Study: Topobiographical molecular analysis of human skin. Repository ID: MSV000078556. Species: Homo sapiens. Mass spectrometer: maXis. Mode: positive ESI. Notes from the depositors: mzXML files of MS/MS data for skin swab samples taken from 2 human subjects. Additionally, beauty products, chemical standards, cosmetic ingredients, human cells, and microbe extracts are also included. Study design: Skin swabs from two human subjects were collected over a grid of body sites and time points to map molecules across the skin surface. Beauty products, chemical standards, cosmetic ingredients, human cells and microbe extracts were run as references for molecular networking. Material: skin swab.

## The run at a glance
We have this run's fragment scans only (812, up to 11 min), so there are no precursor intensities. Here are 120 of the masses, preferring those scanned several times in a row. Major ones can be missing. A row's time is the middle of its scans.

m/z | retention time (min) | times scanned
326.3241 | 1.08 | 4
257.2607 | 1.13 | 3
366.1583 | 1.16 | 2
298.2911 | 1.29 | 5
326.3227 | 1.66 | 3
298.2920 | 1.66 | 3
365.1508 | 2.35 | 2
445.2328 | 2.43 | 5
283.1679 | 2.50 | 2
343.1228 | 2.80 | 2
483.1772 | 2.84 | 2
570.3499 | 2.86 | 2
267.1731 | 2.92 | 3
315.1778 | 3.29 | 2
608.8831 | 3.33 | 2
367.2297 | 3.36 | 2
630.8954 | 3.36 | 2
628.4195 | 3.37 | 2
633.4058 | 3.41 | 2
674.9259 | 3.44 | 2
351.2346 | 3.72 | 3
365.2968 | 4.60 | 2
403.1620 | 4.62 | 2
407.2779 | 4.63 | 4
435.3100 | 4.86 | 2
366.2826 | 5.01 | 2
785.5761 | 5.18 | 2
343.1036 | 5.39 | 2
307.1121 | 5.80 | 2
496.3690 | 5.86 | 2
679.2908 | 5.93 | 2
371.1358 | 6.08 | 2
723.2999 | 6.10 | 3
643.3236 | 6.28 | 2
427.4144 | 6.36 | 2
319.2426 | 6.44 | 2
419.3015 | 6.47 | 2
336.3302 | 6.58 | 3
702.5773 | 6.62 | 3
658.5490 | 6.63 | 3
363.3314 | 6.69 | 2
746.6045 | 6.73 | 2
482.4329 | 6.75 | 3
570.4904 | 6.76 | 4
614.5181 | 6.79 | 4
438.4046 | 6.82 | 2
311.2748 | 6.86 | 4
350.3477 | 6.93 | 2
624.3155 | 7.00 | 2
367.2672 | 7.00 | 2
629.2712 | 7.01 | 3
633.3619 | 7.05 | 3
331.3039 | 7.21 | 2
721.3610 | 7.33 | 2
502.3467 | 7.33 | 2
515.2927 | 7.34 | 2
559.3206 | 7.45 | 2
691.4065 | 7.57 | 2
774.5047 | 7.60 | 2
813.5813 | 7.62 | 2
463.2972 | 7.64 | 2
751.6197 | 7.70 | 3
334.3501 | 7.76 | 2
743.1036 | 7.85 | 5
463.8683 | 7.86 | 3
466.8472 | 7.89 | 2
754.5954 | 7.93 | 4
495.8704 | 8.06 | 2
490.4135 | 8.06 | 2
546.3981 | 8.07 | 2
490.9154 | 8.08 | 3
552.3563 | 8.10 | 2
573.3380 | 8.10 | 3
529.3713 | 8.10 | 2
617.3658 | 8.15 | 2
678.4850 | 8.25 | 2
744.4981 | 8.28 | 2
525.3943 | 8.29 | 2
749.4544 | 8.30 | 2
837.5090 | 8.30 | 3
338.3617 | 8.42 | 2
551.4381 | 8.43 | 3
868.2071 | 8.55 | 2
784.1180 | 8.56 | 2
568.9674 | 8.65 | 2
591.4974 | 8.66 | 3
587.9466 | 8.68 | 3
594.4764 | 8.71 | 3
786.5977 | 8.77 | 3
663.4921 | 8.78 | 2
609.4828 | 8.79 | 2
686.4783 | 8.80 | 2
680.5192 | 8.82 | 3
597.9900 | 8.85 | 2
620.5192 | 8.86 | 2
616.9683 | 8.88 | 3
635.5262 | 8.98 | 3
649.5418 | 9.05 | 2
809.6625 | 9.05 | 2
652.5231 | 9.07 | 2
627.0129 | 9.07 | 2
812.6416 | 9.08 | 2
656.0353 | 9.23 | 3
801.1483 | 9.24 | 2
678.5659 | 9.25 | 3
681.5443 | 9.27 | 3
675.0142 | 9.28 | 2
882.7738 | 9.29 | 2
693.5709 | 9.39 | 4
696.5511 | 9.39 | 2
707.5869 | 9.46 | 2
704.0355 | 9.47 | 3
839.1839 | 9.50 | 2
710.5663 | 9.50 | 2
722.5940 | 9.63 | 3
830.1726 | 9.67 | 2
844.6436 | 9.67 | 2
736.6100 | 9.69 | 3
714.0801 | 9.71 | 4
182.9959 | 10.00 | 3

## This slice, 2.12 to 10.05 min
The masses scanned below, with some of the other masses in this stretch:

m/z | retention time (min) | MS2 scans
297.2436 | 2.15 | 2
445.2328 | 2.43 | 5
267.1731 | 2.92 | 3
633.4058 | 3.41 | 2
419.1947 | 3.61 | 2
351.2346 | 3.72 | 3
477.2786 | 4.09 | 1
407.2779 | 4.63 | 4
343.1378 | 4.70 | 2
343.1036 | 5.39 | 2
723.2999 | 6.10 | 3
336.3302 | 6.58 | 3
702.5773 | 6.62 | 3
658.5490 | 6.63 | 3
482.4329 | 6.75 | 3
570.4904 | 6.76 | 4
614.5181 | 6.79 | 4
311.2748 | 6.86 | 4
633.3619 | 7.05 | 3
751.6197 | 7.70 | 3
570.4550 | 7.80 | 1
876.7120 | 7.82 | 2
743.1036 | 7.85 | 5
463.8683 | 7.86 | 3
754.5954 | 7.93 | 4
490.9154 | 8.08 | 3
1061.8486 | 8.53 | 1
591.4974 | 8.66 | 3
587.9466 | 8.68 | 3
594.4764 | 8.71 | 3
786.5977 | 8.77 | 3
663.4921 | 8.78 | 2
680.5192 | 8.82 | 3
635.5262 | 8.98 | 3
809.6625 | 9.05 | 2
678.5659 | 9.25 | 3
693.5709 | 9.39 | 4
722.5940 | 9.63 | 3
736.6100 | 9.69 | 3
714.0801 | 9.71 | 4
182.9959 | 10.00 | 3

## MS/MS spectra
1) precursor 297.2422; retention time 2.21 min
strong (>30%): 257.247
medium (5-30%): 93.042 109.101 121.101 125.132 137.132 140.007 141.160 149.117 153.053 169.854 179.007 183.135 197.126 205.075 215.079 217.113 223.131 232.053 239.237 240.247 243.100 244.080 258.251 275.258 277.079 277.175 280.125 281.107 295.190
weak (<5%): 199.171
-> Ion formula probably C18H33O3+. Estimated probability 0.68.
Peaks: m/z 109.101 C8H13+ | m/z 121.101 C9H13+ | m/z 125.132 C9H17+ | m/z 137.132 C10H17+ | m/z 149.117 C7H17O3+ | m/z 183.135 C11H19O2+ | m/z 239.237 C16H31O+

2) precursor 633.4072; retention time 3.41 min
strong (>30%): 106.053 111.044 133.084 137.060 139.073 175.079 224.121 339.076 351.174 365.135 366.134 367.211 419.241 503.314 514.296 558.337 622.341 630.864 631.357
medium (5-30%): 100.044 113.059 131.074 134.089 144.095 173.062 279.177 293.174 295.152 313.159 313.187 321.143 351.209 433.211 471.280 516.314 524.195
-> Ion formula probably C33H62O9P+. This spectrum alone may not be enough to confirm it.

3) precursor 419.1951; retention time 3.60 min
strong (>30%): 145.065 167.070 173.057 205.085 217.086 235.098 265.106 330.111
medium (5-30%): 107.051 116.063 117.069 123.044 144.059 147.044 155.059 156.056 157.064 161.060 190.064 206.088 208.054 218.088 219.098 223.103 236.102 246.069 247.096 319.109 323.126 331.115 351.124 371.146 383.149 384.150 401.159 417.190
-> Reads as metal adduct ion. Estimated probability 0.56.

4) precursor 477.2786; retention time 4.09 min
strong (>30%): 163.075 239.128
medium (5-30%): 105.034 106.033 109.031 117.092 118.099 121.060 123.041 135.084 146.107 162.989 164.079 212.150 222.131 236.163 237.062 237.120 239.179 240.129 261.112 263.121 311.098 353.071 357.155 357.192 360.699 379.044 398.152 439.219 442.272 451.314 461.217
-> Ion formula probably C22H41N2O9+. Another ion of the same compound would help confirm this. Estimated probability 0.64.
Peaks: m/z 105.034 C7H5O+ | m/z 117.092 C6H13O2+ | m/z 121.060 C3H9N2O3+ | m/z 123.041 C2H7N2O4+ | m/z 163.075 C10H11O2+ | m/z 222.131 C9H20NO5+ | m/z 236.163 C14H22NO2+ | m/z 237.120 C12H17N2O3+ | m/z 239.128 C13H19O4+ | m/z 239.179 C18H23+ | m/z 261.112 C15H17O4+ | m/z 263.121 C10H19N2O6+

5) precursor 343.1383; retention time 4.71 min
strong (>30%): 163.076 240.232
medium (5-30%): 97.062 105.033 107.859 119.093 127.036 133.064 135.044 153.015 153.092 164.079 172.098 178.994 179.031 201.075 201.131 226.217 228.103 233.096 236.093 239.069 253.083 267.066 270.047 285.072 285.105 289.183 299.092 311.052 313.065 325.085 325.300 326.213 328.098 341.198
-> Ion formula probably C16H23O8+. Another ion of the same compound would help confirm this.

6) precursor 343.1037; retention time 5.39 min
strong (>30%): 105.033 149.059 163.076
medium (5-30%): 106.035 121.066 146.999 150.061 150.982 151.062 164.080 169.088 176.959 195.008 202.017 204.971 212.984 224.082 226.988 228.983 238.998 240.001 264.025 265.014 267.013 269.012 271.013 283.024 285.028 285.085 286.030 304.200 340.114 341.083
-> Probably not a sample metabolite as such: calcium adduct ion, CaC18H23O2S+. Estimated probability 0.55.

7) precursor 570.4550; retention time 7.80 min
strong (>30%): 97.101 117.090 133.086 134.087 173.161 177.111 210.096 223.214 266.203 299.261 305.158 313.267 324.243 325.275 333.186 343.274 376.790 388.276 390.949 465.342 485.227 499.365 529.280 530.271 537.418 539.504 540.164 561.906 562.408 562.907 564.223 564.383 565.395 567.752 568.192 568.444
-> Ion formula probably C29H64NO9+. This spectrum alone may not be enough to confirm it.

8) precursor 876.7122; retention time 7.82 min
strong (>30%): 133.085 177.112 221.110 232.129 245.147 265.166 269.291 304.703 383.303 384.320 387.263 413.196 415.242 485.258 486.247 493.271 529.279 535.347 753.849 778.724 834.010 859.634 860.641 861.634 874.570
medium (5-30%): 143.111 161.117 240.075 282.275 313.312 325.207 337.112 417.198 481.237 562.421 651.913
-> Ion formula probably C56H94NO6+. A better scan would help confirm this.

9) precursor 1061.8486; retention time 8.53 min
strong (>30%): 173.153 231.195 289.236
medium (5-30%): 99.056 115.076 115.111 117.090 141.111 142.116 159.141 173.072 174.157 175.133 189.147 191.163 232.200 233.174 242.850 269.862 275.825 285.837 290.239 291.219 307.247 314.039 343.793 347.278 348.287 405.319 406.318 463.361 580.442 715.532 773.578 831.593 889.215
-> Ion formula probably C71H113O6+. Another ion of the same compound would help confirm this. Estimated probability 0.67.
Peaks: m/z 115.076 C6H11O2+ | m/z 115.111 C7H15O+ | m/z 117.090 C6H13O2+ | m/z 173.153 C10H21O2+ | m/z 175.133 C9H19O3+ | m/z 189.147 C10H21O3+ | m/z 191.163 C10H23O3+ | m/z 231.195 C13H27O3+ | m/z 233.174 C12H25O4+ | m/z 289.236 C16H33O4+ | m/z 307.247 C16H35O5+ | m/z 347.278 C19H39O5+ | m/z 405.319 C22H45O6+ | m/z 715.532 C47H71O5+ | m/z 773.578 C54H77O3+

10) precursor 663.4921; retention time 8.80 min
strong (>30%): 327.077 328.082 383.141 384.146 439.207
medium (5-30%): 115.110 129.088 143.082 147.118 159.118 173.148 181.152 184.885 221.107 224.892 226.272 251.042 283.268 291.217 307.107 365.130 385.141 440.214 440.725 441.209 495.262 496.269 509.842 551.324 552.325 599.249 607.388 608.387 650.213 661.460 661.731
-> Ion formula probably C36H68N2NaO7+. This spectrum alone may not be enough to confirm it.

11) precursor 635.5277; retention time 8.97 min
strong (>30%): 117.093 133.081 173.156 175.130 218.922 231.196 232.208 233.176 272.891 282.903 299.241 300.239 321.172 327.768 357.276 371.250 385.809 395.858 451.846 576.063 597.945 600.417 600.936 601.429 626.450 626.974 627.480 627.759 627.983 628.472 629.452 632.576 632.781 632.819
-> Ion formula probably C39H71O6+. A better scan would help confirm this.

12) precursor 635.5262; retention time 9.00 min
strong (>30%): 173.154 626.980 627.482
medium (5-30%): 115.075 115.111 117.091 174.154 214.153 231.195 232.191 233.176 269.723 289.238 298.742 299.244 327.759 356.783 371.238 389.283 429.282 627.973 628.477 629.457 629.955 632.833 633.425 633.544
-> Ion formula probably C39H71O6+. A better scan would help confirm this.

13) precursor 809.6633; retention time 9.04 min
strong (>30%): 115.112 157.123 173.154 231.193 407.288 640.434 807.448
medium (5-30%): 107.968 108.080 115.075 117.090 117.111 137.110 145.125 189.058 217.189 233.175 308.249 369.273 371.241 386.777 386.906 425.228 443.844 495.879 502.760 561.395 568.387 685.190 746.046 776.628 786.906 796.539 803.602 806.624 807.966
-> Ion formula probably C56H86N2Na+. Another ion of the same compound would help confirm this.

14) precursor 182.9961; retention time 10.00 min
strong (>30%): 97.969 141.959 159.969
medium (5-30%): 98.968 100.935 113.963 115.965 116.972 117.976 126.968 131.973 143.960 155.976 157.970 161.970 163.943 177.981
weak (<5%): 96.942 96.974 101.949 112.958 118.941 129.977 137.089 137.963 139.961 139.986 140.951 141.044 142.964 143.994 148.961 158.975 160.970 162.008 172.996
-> Reads as inorganic or metal-containing ion. Estimated probability 0.80.

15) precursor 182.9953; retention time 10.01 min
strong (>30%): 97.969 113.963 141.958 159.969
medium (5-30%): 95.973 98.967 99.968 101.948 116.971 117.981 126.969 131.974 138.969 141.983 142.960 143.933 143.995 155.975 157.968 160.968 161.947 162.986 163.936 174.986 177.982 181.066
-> Reads as inorganic or metal-containing ion. Estimated probability 0.80.

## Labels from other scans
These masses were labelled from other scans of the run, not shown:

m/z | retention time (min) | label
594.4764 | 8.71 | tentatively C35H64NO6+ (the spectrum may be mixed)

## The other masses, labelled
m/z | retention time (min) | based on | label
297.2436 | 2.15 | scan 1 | tentatively C18H33O3+
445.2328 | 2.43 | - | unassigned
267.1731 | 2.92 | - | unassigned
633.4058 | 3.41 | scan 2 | tentatively C33H62O9P+
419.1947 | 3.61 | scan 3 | probably a metal adduct ion
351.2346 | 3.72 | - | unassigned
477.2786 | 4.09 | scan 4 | tentatively C22H41N2O9+
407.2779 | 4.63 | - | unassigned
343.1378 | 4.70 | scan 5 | tentatively C16H23O8+
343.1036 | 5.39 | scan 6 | probably a calcium adduct ion
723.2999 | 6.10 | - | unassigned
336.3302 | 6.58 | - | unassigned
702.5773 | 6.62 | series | probably an ethoxylated polymer, one of a series 44.026 Da apart in neutral mass
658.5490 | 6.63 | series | probably an ethoxylated polymer, one of a series 44.026 Da apart in neutral mass
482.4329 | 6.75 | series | probably an ethoxylated polymer, one of a series 44.026 Da apart in neutral mass
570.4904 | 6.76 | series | probably an ethoxylated polymer, one of a series 44.026 Da apart in neutral mass
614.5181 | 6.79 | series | probably an ethoxylated polymer, one of a series 44.026 Da apart in neutral mass
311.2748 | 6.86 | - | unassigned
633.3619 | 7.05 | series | probably an ethoxylated polymer, one of a series 44.026 Da apart in neutral mass
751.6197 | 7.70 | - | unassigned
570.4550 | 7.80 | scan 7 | tentatively C29H64NO9+
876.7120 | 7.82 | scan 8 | tentatively C56H94NO6+
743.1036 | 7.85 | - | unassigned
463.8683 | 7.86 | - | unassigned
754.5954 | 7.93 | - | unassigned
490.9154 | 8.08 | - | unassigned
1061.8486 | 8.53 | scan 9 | tentatively C71H113O6+
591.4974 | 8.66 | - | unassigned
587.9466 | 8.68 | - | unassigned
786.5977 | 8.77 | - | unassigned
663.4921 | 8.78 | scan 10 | tentatively C36H68N2NaO7+
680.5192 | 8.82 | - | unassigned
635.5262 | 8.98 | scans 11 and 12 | tentatively C39H71O6+
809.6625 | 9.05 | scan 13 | tentatively C56H86N2Na+
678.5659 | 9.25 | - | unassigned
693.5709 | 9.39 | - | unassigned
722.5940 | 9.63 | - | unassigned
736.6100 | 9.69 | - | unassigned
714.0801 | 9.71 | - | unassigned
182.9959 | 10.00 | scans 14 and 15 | probably an inorganic or metal-containing ion